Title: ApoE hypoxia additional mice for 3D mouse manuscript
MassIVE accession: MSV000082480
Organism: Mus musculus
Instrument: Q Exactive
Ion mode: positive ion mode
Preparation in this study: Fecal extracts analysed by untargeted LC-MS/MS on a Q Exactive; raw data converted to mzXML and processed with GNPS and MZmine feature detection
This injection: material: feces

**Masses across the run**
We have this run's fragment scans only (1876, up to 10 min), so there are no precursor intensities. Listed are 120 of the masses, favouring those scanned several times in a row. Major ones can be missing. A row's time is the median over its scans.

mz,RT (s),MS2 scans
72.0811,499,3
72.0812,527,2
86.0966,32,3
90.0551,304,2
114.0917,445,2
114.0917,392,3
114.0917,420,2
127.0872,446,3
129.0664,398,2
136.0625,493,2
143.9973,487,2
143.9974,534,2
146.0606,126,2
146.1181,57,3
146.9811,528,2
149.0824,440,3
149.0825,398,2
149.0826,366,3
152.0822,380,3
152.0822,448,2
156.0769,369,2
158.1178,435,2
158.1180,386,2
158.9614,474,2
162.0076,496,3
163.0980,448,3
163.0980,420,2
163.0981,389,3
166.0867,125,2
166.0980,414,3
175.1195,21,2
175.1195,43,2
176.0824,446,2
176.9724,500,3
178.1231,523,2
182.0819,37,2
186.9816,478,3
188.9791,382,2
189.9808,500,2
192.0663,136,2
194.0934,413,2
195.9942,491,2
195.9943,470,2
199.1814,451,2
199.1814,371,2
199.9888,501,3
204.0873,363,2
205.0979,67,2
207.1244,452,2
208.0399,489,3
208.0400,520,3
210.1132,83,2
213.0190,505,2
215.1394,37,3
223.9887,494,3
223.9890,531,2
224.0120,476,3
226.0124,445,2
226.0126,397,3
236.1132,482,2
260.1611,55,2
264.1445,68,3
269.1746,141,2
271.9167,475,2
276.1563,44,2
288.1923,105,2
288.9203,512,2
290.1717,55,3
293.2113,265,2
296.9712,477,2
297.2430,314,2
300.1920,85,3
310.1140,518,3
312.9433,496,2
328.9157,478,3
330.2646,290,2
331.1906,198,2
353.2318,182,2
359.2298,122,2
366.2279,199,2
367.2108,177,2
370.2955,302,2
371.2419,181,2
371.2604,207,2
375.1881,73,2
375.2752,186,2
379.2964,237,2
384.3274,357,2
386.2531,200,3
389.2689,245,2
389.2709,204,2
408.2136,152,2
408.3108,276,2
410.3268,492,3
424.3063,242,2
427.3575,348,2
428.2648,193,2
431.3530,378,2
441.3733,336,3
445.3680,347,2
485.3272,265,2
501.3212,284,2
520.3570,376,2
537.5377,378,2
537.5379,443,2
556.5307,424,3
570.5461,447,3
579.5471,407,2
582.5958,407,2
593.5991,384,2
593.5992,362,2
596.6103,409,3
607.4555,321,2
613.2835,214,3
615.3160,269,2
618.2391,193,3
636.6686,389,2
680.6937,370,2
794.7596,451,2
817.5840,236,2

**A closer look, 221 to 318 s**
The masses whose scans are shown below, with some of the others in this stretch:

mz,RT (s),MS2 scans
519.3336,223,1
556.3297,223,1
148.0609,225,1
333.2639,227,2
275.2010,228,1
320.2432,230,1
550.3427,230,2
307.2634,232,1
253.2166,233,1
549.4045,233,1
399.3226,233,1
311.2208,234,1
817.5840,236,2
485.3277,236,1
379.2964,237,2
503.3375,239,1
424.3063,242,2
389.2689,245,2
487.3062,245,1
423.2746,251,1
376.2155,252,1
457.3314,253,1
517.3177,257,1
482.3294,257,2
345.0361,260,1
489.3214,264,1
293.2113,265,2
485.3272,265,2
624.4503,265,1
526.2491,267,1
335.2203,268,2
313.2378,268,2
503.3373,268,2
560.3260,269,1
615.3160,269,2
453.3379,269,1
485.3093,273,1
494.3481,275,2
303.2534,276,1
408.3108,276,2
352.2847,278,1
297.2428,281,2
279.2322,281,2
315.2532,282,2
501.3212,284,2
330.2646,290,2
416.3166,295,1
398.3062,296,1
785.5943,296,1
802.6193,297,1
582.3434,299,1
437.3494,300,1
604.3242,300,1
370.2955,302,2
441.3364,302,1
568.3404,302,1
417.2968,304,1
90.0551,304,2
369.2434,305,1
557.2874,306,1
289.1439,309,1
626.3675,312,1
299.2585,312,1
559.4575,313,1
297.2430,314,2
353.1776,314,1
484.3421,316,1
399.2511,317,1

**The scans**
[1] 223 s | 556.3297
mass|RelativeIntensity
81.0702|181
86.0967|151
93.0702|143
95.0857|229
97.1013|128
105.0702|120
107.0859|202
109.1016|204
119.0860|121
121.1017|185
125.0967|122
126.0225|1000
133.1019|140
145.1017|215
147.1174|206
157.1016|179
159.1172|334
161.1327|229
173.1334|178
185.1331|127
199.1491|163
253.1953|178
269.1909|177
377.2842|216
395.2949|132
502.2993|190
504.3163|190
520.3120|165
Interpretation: Level 3: related to the [M+H]+ ion of a known compound, CC(CCC(=O)NCCS(=O)(=O)O)C1CCC2C3CCC4CC(O)CCC4(C)C3CC(=O)C12C, with +C3H6O (+58.0419 Da). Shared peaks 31, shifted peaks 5. Ion C29H50NO7S+, neutral C29H49NO7S. The link is tentative.
Assigned peaks:
- 81.0702: C6H9+
- 93.0702: C7H9+
- 95.0857: C7H11+
- 105.0702: C8H9+
- 107.0859: C8H11+
- 109.1016: C8H13+
- 119.0860: C9H11+
- 125.0967: C8H13O+
- 126.0225: C2H8NO3S+
- 133.1019: C10H13+
- 145.1017: C11H13+
- 147.1174: C11H15+
- 157.1016: C12H13+
- 159.1172: C12H15+
- 161.1327: C12H17+
- 173.1334: C13H17+
- 185.1331: C14H17+
- 199.1491: C15H19+
- 269.1909: C19H25O+
- 377.2842: C27H37O+
- 395.2949: C27H39O2+

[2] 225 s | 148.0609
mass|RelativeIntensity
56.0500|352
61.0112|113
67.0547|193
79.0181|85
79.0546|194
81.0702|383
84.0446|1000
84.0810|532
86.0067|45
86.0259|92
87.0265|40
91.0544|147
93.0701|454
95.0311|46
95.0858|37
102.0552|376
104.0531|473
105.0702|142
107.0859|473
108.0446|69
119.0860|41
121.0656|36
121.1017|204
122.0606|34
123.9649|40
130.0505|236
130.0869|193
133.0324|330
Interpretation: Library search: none. No formula scored well. Precursor loses H2O to 130.0505, CH2O2 to 102.0552, CH2O2 + H2O to 84.0446. By mass alone: 130.0505 C5H8NO3+, 102.0552 C4H8NO2+, 84.0446 C4H6NO+, 81.0702 C6H9+, 79.0546 C6H7+, 56.0500 C3H6N+. Often a marker: 84.0446 (glutamate or glutamine fragment); isomers are possible.

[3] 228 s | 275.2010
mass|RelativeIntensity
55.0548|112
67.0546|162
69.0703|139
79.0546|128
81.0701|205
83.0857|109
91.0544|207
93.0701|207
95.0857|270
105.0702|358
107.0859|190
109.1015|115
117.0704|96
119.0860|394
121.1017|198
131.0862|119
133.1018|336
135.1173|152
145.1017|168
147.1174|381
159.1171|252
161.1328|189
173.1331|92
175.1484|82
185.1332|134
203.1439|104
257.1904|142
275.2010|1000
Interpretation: The ion is C18H27O2+. Class: Fatty Acyls.
Assigned peaks:
- 55.0548: C4H7+
- 67.0546: C5H7+
- 69.0703: C5H9+
- 79.0546: C6H7+
- 81.0701: C6H9+
- 83.0857: C6H11+
- 91.0544: C7H7+
- 93.0701: C7H9+
- 95.0857: C7H11+
- 105.0702: C8H9+
- 107.0859: C8H11+
- 109.1015: C8H13+
- 117.0704: C9H9+
- 119.0860: C9H11+
- 131.0862: C10H11+
- 133.1018: C10H13+
- 135.1173: C10H15+
- 145.1017: C11H13+
- 147.1174: C11H15+
- 159.1171: C12H15+
- 161.1328: C12H17+
- 173.1331: C13H17+
- 175.1484: C13H19+
- 185.1332: C14H17+
- 203.1439: C14H19O+
- 257.1904: C18H25O+
- 275.2010: precursor

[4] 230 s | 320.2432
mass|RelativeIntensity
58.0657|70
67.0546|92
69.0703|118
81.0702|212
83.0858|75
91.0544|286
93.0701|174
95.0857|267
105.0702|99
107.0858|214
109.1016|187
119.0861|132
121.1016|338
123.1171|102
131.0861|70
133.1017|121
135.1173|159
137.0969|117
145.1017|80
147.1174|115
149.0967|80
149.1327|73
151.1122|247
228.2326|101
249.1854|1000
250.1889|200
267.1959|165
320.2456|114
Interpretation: The ion is C16H34NO5+.
Assigned peaks:
- 67.0546: C5H7+
- 69.0703: C5H9+
- 81.0702: C6H9+
- 83.0858: C6H11+
- 91.0544: C7H7+
- 93.0701: C7H9+
- 95.0857: C7H11+
- 105.0702: C8H9+
- 107.0858: C8H11+
- 109.1016: C8H13+
- 119.0861: C9H11+
- 123.1171: C9H15+
- 131.0861: C10H11+
- 133.1017: C10H13+
- 135.1173: C10H15+
- 137.0969: C9H13O+
- 145.1017: C11H13+
- 147.1174: C11H15+
- 149.0967: C10H13O+
- 149.1327: C11H17+
- 151.1122: C10H15O+
- 228.2326: C14H30NO+
- 249.1854: C16H25O2+
- 267.1959: C16H27O3+
- 320.2456: precursor

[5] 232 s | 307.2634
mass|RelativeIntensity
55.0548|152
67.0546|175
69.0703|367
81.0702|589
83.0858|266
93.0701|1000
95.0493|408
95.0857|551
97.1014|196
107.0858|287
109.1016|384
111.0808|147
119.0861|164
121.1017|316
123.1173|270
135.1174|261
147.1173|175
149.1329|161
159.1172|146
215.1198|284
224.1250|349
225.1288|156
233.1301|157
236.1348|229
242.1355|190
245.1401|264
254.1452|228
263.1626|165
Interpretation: Likely formula C20H34O2 ([M+H]+, ion C20H35O2+).
Candidates for C20H34O2 [M+H]+, with the chance of each:
- 15% Plaunotol, CC(C)=CCCC(C)=CCCC(=CCCC(C)=CCO)CO
- 85% not listed
Assigned peaks:
- 55.0548: C4H7+
- 67.0546: C5H7+
- 69.0703: C5H9+
- 81.0702: C6H9+
- 83.0858: C6H11+
- 93.0701: C7H9+
- 95.0493: C6H7O+
- 95.0857: C7H11+
- 97.1014: C7H13+
- 107.0858: C8H11+
- 109.1016: C8H13+
- 111.0808: C7H11O+
- 119.0861: C9H11+
- 123.1173: C9H15+
- 135.1174: C10H15+
- 147.1173: C11H15+
- 149.1329: C11H17+
- 159.1172: C12H15+

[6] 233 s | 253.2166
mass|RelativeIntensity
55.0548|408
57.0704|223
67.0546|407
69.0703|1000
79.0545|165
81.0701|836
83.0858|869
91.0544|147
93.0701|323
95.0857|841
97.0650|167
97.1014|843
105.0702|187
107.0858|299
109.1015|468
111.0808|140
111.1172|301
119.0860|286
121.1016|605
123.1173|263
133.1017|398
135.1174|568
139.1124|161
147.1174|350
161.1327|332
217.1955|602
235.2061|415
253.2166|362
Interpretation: The ion is C16H29O2+.
Assigned peaks:
- 55.0548: C4H7+
- 57.0704: C4H9+
- 67.0546: C5H7+
- 69.0703: C5H9+
- 79.0545: C6H7+
- 81.0701: C6H9+
- 83.0858: C6H11+
- 91.0544: C7H7+
- 93.0701: C7H9+
- 95.0857: C7H11+
- 97.0650: C6H9O+
- 97.1014: C7H13+
- 105.0702: C8H9+
- 107.0858: C8H11+
- 109.1015: C8H13+
- 111.0808: C7H11O+
- 111.1172: C8H15+
- 119.0860: C9H11+
- 123.1173: C9H15+
- 133.1017: C10H13+
- 135.1174: C10H15+
- 139.1124: C9H15O+
- 217.1955: C16H25+
- 235.2061: C16H27O+
- 253.2166: precursor

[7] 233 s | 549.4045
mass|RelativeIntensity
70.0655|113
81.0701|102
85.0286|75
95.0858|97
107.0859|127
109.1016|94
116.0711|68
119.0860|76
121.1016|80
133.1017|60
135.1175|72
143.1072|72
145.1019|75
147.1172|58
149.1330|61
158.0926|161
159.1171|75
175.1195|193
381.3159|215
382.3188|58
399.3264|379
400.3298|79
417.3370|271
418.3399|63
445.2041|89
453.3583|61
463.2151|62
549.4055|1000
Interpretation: Tentatively Arg-UDCA, CC(CCC(=O)NC(CCCNC(=N)N)C(=O)O)C1CCC2C3C(O)CC4CC(O)CCC4(C)C3CCC12C or a related isomer (C30H52N4O5, [M+H]+). This scan alone may not settle the call.
Assigned peaks:
- 70.0655: C4H8N+
- 81.0701: C6H9+
- 85.0286: C4H5O2+
- 95.0858: C7H11+
- 107.0859: C8H11+
- 109.1016: C8H13+
- 116.0711: C5H10NO2+
- 119.0860: C9H11+
- 133.1017: C10H13+
- 135.1175: C10H15+
- 143.1072: C8H15O2+
- 145.1019: C11H13+
- 147.1172: C11H15+
- 149.1330: C11H17+
- 158.0926: C6H12N3O2+
- 159.1171: C12H15+
- 175.1195: C6H15N4O2+
- 381.3159: C27H41O+
- 399.3264: C27H43O2+
- 417.3370: C27H45O3+
- 549.4055: precursor

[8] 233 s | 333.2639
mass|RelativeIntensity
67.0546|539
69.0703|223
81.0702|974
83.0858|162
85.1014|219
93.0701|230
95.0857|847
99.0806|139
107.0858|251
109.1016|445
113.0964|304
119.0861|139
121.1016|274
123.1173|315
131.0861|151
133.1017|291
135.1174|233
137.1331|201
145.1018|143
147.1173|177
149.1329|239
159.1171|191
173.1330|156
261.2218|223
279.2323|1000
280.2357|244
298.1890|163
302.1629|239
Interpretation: Likely formula C18H36O5 ([M+H]+, ion C18H37O5+). Class: Fatty Acyls.
Candidates for C18H36O5 [M+H]+, with the chance of each:
- 5% CCCCCC(O)C(O)CC(O)CCCCCCCCC(=O)O (in silico)
- 4% 9,10,13-trihydroxystearic acid, CCCCCC(O)CCC(O)C(O)CCCCCCCC(=O)O
- 3% 9,12,13-trihydroxyoctadecanoic acid, CCCCCC(O)C(O)CCC(O)CCCCCCCC(=O)O (in silico)
- 88% not listed
Assigned peaks:
- 67.0546: C5H7+
- 69.0703: C5H9+
- 81.0702: C6H9+
- 83.0858: C6H11+
- 85.1014: C6H13+
- 93.0701: C7H9+
- 95.0857: C7H11+
- 99.0806: C6H11O+
- 107.0858: C8H11+
- 109.1016: C8H13+
- 113.0964: C7H13O+
- 119.0861: C9H11+
- 123.1173: C9H15+
- 131.0861: C10H11+
- 133.1017: C10H13+
- 135.1174: C10H15+
- 137.1331: C10H17+
- 145.1018: C11H13+
- 147.1173: C11H15+
- 149.1329: C11H17+
- 159.1171: C12H15+
- 173.1330: C13H17+
- 261.2218: C18H29O+
- 279.2323: C18H31O2+

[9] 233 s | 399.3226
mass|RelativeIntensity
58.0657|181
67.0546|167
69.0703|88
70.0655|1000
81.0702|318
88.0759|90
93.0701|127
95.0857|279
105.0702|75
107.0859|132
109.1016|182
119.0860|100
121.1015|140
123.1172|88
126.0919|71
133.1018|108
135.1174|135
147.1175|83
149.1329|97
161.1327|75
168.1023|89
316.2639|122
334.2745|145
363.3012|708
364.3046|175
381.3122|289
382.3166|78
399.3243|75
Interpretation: The ion is C22H43N2O4+.
Assigned peaks:
- 58.0657: C3H8N+
- 67.0546: C5H7+
- 69.0703: C5H9+
- 70.0655: C4H8N+
- 81.0702: C6H9+
- 88.0759: C4H10NO+
- 93.0701: C7H9+
- 95.0857: C7H11+
- 105.0702: C8H9+
- 107.0859: C8H11+
- 109.1016: C8H13+
- 119.0860: C9H11+
- 123.1172: C9H15+
- 126.0919: C7H12NO+
- 133.1018: C10H13+
- 135.1174: C10H15+
- 147.1175: C11H15+
- 149.1329: C11H17+
- 161.1327: C12H17+
- 168.1023: C9H14NO2+
- 316.2639: C21H34NO+
- 334.2745: C21H36NO2+
- 363.3012: C22H39N2O2+
- 381.3122: C22H41N2O3+
- 399.3243: precursor

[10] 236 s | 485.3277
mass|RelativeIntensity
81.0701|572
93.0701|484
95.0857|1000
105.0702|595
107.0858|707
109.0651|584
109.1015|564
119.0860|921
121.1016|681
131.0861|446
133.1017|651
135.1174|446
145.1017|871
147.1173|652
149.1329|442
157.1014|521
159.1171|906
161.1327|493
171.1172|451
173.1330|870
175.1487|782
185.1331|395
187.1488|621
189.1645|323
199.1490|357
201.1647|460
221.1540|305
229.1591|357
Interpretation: The ion is C30H45O5+.
Assigned peaks:
- 81.0701: C6H9+
- 93.0701: C7H9+
- 95.0857: C7H11+
- 105.0702: C8H9+
- 107.0858: C8H11+
- 109.0651: C7H9O+
- 109.1015: C8H13+
- 119.0860: C9H11+
- 131.0861: C10H11+
- 133.1017: C10H13+
- 135.1174: C10H15+
- 145.1017: C11H13+
- 147.1173: C11H15+
- 149.1329: C11H17+
- 157.1014: C12H13+
- 159.1171: C12H15+
- 161.1327: C12H17+
- 171.1172: C13H15+
- 173.1330: C13H17+
- 175.1487: C13H19+
- 185.1331: C14H17+
- 187.1488: C14H19+
- 189.1645: C14H21+
- 199.1490: C15H19+
- 201.1647: C15H21+
- 221.1540: C14H21O2+
- 229.1591: C16H21O+

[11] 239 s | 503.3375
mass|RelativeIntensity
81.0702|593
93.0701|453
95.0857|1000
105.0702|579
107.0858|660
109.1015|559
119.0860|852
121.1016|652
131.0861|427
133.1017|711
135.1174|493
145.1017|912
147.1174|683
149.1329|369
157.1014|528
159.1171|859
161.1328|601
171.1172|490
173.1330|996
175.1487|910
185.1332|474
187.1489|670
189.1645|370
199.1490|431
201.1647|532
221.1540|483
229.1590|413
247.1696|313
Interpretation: Tentative: ilexgeninA (C30H46O6, [M+H]+), OC1CCC2(C)C(CCC3(C)C2CC=C2C4C(C(=O)O)(CCC(C)C4(C)O)CCC23C)C1(C)C(=O)O, or a close isomer.
Assigned peaks:
- 81.0702: C6H9+
- 93.0701: C7H9+
- 95.0857: C7H11+
- 105.0702: C8H9+
- 107.0858: C8H11+
- 109.1015: C8H13+
- 119.0860: C9H11+
- 131.0861: C10H11+
- 133.1017: C10H13+
- 135.1174: C10H15+
- 145.1017: C11H13+
- 147.1174: C11H15+
- 149.1329: C11H17+
- 157.1014: C12H13+
- 159.1171: C12H15+
- 161.1328: C12H17+
- 171.1172: C13H15+
- 173.1330: C13H17+
- 175.1487: C13H19+
- 185.1332: C14H17+
- 187.1489: C14H19+
- 189.1645: C14H21+
- 199.1490: C15H19+
- 201.1647: C15H21+
- 221.1540: C14H21O2+
- 247.1696: C16H23O2+

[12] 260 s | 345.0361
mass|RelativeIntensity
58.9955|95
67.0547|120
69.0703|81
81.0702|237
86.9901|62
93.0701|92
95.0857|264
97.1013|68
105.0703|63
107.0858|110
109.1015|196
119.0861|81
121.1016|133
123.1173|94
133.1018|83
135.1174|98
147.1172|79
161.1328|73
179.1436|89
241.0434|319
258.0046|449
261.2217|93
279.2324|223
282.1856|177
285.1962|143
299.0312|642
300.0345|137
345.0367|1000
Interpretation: Likely formula C16H12N2O3S2 ([M+H]+, ion C16H13N2O3S2+).

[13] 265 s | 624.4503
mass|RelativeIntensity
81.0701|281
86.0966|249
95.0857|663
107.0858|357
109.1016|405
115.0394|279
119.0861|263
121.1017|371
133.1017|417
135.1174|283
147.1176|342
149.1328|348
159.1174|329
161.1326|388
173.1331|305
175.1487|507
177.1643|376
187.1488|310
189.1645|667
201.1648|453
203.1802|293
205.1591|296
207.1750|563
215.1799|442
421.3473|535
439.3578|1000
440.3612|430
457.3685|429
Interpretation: The ion is C35H62NO8+.
Assigned peaks:
- 81.0701: C6H9+
- 95.0857: C7H11+
- 107.0858: C8H11+
- 109.1016: C8H13+
- 115.0394: C5H7O3+
- 119.0861: C9H11+
- 133.1017: C10H13+
- 135.1174: C10H15+
- 147.1176: C11H15+
- 149.1328: C11H17+
- 159.1174: C12H15+
- 161.1326: C12H17+
- 173.1331: C13H17+
- 175.1487: C13H19+
- 177.1643: C13H21+
- 187.1488: C14H19+
- 189.1645: C14H21+
- 201.1648: C15H21+
- 203.1802: C15H23+
- 205.1591: C14H21O+
- 207.1750: C14H23O+
- 215.1799: C16H23+
- 457.3685: C30H49O3+

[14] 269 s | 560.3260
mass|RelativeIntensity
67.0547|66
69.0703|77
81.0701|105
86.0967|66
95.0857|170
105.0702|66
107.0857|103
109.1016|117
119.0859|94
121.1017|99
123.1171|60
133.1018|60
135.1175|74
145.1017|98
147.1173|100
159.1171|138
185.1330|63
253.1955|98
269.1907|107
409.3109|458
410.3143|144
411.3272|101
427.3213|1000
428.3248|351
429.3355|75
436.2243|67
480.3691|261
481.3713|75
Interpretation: Ion formula probably C28H50NO8S+.

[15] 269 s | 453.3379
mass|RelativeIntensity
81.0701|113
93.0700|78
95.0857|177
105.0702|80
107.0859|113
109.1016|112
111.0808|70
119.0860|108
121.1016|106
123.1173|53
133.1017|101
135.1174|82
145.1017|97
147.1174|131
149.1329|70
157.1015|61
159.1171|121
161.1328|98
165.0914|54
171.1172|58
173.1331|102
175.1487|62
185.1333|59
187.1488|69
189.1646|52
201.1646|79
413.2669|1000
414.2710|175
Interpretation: The ion is C30H45O3+.
Assigned peaks:
- 81.0701: C6H9+
- 93.0700: C7H9+
- 95.0857: C7H11+
- 105.0702: C8H9+
- 107.0859: C8H11+
- 109.1016: C8H13+
- 111.0808: C7H11O+
- 119.0860: C9H11+
- 123.1173: C9H15+
- 133.1017: C10H13+
- 135.1174: C10H15+
- 145.1017: C11H13+
- 147.1174: C11H15+
- 149.1329: C11H17+
- 157.1015: C12H13+
- 159.1171: C12H15+
- 161.1328: C12H17+
- 165.0914: C10H13O2+
- 171.1172: C13H15+
- 173.1331: C13H17+
- 175.1487: C13H19+
- 185.1333: C14H17+
- 187.1488: C14H19+
- 189.1646: C14H21+
- 201.1646: C15H21+

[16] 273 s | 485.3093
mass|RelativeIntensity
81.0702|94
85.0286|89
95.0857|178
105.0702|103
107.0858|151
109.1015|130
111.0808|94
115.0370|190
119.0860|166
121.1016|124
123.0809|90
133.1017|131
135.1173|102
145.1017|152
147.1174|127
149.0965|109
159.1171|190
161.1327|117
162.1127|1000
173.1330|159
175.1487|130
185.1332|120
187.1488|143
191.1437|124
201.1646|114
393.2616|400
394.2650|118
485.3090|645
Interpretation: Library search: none. No formula scored well. By mass alone: 173.1330 C13H17+, 162.1127 C7H16NO3+, 161.1327 C12H17+, 159.1171 C12H15+, 149.0965 C10H13O+, 147.1174 C11H15+, 145.1017 C11H13+, 135.1173 C10H15+, 133.1017 C10H13+, 123.0809 C8H11O+, 119.0860 C9H11+, 111.0808 C7H11O+, 109.1015 C8H13+, 107.0858 C8H11+, 105.0702 C8H9+, 95.0857 C7H11+, 85.0286 C4H5O2+, 81.0702 C6H9+.

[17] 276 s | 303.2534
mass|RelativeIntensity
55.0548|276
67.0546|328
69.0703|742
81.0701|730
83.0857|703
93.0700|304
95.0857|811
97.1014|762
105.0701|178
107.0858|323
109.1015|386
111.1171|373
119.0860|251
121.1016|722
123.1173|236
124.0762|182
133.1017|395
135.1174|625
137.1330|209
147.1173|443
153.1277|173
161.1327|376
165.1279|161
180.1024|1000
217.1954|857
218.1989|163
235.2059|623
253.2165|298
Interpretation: Likely formula C17H34O4 ([M+H]+, ion C17H35O4+). Class: Fatty Acyls.
Candidates for C17H34O4 [M+H]+, with the chance of each:
- 28% methyl 10,16-dihydroxyhexadecanoate, COC(=O)CCCCCCCCC(O)CCCCCCO
- 14% methyl 9,16-dihydroxyhexadecanoate, COC(=O)CCCCCCCC(O)CCCCCCCO
- 4% methyl 7,16-dihydroxyhexadecanoate, COC(=O)CCCCCC(O)CCCCCCCCCO
- 3% methyl 8,16-dihydroxyhexadecanoate, COC(=O)CCCCCCC(O)CCCCCCCCO
- 51% not listed
Assigned peaks:
- 55.0548: C4H7+
- 67.0546: C5H7+
- 69.0703: C5H9+
- 81.0701: C6H9+
- 83.0857: C6H11+
- 93.0700: C7H9+
- 95.0857: C7H11+
- 97.1014: C7H13+
- 105.0701: C8H9+
- 107.0858: C8H11+
- 109.1015: C8H13+
- 111.1171: C8H15+
- 119.0860: C9H11+
- 123.1173: C9H15+
- 133.1017: C10H13+
- 135.1174: C10H15+
- 137.1330: C10H17+
- 147.1173: C11H15+
- 153.1277: C10H17O+
- 161.1327: C12H17+
- 165.1279: C11H17O+
- 217.1954: C16H25+
- 235.2059: C16H27O+
- 253.2165: C16H29O2+

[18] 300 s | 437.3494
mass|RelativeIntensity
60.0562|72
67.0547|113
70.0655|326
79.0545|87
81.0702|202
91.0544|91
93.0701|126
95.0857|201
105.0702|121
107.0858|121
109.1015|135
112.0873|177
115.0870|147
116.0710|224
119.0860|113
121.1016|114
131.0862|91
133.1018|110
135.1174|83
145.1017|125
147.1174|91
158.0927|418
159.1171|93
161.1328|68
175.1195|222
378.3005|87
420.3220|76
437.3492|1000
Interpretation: Probably FA 18:2 amide of arginine, C24H44N4O3, as [M+H]+.
Assigned peaks:
- 67.0547: C5H7+
- 70.0655: C4H8N+
- 79.0545: C6H7+
- 81.0702: C6H9+
- 91.0544: C7H7+
- 93.0701: C7H9+
- 95.0857: C7H11+
- 105.0702: C8H9+
- 107.0858: C8H11+
- 109.1015: C8H13+
- 112.0873: C5H10N3+
- 115.0870: C5H11N2O+
- 116.0710: C5H10NO2+
- 119.0860: C9H11+
- 131.0862: C10H11+
- 133.1018: C10H13+
- 135.1174: C10H15+
- 145.1017: C11H13+
- 147.1174: C11H15+
- 158.0927: C6H12N3O2+
- 159.1171: C12H15+
- 161.1328: C12H17+
- 175.1195: C6H15N4O2+
- 378.3005: C23H40NO3+
- 420.3220: C24H42N3O3+
- 437.3492: precursor

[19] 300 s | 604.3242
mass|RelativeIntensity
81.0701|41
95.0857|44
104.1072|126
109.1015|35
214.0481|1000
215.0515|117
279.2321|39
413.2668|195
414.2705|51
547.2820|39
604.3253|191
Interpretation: Ion formula probably C34H47NNaO7+. Another ion of the same compound would help confirm this.
Assigned peaks:
- 81.0701: C6H9+
- 95.0857: C7H11+
- 104.1072: C5H14NO+
- 214.0481: C10H9NNaO3+
- 413.2668: C24H38NaO4+
- 604.3253: precursor

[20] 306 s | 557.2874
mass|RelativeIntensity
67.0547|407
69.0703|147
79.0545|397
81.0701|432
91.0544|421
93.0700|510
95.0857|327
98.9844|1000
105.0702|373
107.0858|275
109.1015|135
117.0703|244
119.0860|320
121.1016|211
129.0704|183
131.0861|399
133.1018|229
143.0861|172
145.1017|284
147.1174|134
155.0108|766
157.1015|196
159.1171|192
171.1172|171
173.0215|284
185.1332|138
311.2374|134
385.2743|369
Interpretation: A weak lead: LPG 22:6, C28H45O9P, [M+H]+.
Assigned peaks:
- 67.0547: C5H7+
- 69.0703: C5H9+
- 79.0545: C6H7+
- 81.0701: C6H9+
- 91.0544: C7H7+
- 93.0700: C7H9+
- 95.0857: C7H11+
- 98.9844: H4O4P+
- 105.0702: C8H9+
- 107.0858: C8H11+
- 109.1015: C8H13+
- 117.0703: C9H9+
- 119.0860: C9H11+
- 129.0704: C10H9+
- 131.0861: C10H11+
- 133.1018: C10H13+
- 143.0861: C11H11+
- 145.1017: C11H13+
- 147.1174: C11H15+
- 155.0108: C3H8O5P+
- 157.1015: C12H13+
- 159.1171: C12H15+
- 171.1172: C13H15+
- 173.0215: C3H10O6P+
- 185.1332: C14H17+
- 311.2374: C22H31O+
- 385.2743: C25H37O3+

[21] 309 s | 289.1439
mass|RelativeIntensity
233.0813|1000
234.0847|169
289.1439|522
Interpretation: Likely formula C17H20O4 ([M+H]+, ion C17H21O4+). This scan alone may not settle the call.
Assigned peaks:
- 233.0813: C13H13O4+
- 289.1439: precursor

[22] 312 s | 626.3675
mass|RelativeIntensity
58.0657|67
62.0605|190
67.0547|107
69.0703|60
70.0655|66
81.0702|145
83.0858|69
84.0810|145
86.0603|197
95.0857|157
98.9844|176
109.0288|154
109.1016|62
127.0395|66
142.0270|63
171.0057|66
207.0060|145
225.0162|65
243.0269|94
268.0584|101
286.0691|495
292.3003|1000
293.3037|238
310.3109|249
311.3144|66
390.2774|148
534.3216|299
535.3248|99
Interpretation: Ion formula probably C29H57NO11P+.
Assigned peaks:
- 58.0657: C3H8N+
- 62.0605: C2H8NO+
- 67.0547: C5H7+
- 69.0703: C5H9+
- 70.0655: C4H8N+
- 81.0702: C6H9+
- 83.0858: C6H11+
- 84.0810: C5H10N+
- 86.0603: C4H8NO+
- 95.0857: C7H11+
- 98.9844: H4O4P+
- 109.0288: C6H5O2+
- 109.1016: C8H13+
- 127.0395: C6H7O3+
- 142.0270: C2H9NO4P+
- 171.0057: C3H8O6P+
- 207.0060: C6H8O6P+
- 225.0162: C6H10O7P+
- 243.0269: C6H12O8P+
- 268.0584: C8H15NO7P+
- 286.0691: C8H17NO8P+
- 292.3003: C20H38N+
- 310.3109: C20H40NO+
- 390.2774: C20H41NO4P+
- 534.3216: C26H49NO8P+

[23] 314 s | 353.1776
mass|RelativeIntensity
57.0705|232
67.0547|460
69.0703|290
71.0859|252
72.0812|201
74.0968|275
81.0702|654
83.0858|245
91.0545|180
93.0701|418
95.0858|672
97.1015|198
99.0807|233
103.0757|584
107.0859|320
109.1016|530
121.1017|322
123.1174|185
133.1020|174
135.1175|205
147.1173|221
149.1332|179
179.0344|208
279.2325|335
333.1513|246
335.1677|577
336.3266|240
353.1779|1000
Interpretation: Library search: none. No formula scored well. Precursor loses H2O to 335.1677. By mass alone: 149.1332 C11H17+, 147.1173 C11H15+, 135.1175 C10H15+, 133.1020 C10H13+, 123.1174 C9H15+, 109.1016 C8H13+, 107.0859 C8H11+, 103.0757 C5H11O2+, 99.0807 C6H11O+, 97.1015 C7H13+, 95.0858 C7H11+, 93.0701 C7H9+, 91.0545 C7H7+, 83.0858 C6H11+, 81.0702 C6H9+, 74.0968 C4H12N+, 72.0812 C4H10N+, 71.0859 C5H11+, 69.0703 C5H9+, 67.0547 C5H7+, 57.0705 C4H9+. Often a marker: 91.0545 (benzyl or tropylium); isomers are possible.

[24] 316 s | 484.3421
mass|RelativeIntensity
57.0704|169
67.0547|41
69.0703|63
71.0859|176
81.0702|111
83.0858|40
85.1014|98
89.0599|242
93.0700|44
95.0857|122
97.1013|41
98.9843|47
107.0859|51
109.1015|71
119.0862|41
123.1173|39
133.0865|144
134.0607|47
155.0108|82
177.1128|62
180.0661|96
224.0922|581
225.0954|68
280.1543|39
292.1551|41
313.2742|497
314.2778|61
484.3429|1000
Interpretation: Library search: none. No formula scored well. By mass alone: 133.0865 C6H13O3+, 123.1173 C9H15+, 119.0862 C9H11+, 109.1015 C8H13+, 107.0859 C8H11+, 97.1013 C7H13+, 95.0857 C7H11+, 93.0700 C7H9+, 89.0599 C4H9O2+, 85.1014 C6H13+, 83.0858 C6H11+, 81.0702 C6H9+, 71.0859 C5H11+, 69.0703 C5H9+, 67.0547 C5H7+, 57.0704 C4H9+. Often a marker: 133.0865 (polyethylene glycol unit), 89.0599 (polyethylene glycol unit); isomers are possible.

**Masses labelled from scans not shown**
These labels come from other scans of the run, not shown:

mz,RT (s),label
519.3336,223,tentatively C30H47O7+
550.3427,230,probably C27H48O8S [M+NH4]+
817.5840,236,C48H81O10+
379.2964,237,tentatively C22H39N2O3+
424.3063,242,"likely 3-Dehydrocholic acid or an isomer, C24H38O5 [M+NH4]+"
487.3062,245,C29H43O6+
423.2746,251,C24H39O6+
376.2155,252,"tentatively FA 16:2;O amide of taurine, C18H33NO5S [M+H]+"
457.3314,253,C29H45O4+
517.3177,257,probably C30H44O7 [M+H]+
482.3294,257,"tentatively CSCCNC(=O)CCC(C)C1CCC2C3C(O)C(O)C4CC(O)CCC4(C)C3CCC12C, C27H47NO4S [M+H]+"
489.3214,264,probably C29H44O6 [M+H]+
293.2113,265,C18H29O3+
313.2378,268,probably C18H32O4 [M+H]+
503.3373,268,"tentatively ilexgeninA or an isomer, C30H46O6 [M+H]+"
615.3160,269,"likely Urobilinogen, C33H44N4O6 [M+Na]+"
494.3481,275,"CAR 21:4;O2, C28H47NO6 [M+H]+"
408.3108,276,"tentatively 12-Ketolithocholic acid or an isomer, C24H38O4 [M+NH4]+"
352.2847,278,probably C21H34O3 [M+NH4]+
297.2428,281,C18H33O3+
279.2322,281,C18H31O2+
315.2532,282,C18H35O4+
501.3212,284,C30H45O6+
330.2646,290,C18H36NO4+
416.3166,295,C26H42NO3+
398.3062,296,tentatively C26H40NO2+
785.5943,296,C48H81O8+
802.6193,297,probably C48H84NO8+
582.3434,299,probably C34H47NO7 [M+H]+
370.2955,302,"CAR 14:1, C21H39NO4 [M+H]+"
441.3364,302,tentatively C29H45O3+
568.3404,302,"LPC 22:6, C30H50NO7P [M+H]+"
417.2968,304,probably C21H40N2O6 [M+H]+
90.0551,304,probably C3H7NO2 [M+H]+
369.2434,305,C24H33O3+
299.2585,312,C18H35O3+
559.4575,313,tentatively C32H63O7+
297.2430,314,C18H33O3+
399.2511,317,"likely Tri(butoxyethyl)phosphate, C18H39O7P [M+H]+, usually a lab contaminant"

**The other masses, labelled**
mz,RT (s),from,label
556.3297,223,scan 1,probably C29H49NO7S [M+H]+
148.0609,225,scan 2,unknown
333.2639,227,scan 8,probably C18H36O5 [M+H]+
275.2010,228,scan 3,C18H27O2+
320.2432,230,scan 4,C16H34NO5+
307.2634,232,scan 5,probably C20H34O2 [M+H]+
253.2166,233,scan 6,C16H29O2+
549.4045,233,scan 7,"tentatively Arg-UDCA or an isomer, C30H52N4O5 [M+H]+"
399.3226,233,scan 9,C22H43N2O4+
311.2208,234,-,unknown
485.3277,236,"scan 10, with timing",probably [M+H-H2O]+ of the molecule that gives 503.3375 (tentatively ilexgeninA or an isomer)
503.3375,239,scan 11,"tentatively ilexgeninA or an isomer, C30H46O6 [M+H]+"
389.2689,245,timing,probably [M+H-H2O]+ of the molecule that gives 424.3063 (likely 3-Dehydrocholic acid or an isomer)
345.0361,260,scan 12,probably C16H12N2O3S2 [M+H]+
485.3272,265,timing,probably [M+H-H2O]+ of the molecule that gives 503.3373 (tentatively ilexgeninA or an isomer)
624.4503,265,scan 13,C35H62NO8+
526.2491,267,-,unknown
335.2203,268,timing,probably [M+Na]+ of the molecule that gives 313.2378 (C18H32O4)
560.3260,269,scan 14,tentatively C28H50NO8S+
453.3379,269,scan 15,C30H45O3+
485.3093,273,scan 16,unknown
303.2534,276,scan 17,probably C17H34O4 [M+H]+
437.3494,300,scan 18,"likely FA 18:2 amide of arginine, C24H44N4O3 [M+H]+"
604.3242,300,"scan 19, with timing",probably [M+Na]+ of the molecule that gives 582.3434 (C34H47NO7)
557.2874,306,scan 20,"tentatively LPG 22:6, C28H45O9P [M+H]+"
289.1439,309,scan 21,probably C17H20O4 [M+H]+
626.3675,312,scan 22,tentatively C29H57NO11P+
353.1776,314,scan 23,unknown
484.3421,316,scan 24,unknown

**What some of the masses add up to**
- At 239 s, 2 masses probably come from one molecule, tentatively ilexgeninA or an isomer (C30H46O6): 503.3375 [M+H]+ and 485.3277 [M+H-H2O]+.
- At 242 s, 2 masses probably come from one molecule, likely 3-Dehydrocholic acid or an isomer (C24H38O5): 424.3063 [M+NH4]+ and 389.2689 [M+H-H2O]+.
- At 268 s, 2 masses probably come from one molecule, C18H32O4: 313.2378 [M+H]+ and 335.2203 [M+Na]+.
- At 268 s, 2 masses probably come from one molecule, tentatively ilexgeninA or an isomer (C30H46O6): 503.3373 [M+H]+ and 485.3272 [M+H-H2O]+.
- At 299 s, 2 masses probably come from one molecule, C34H47NO7: 582.3434 [M+H]+ and 604.3242 [M+Na]+.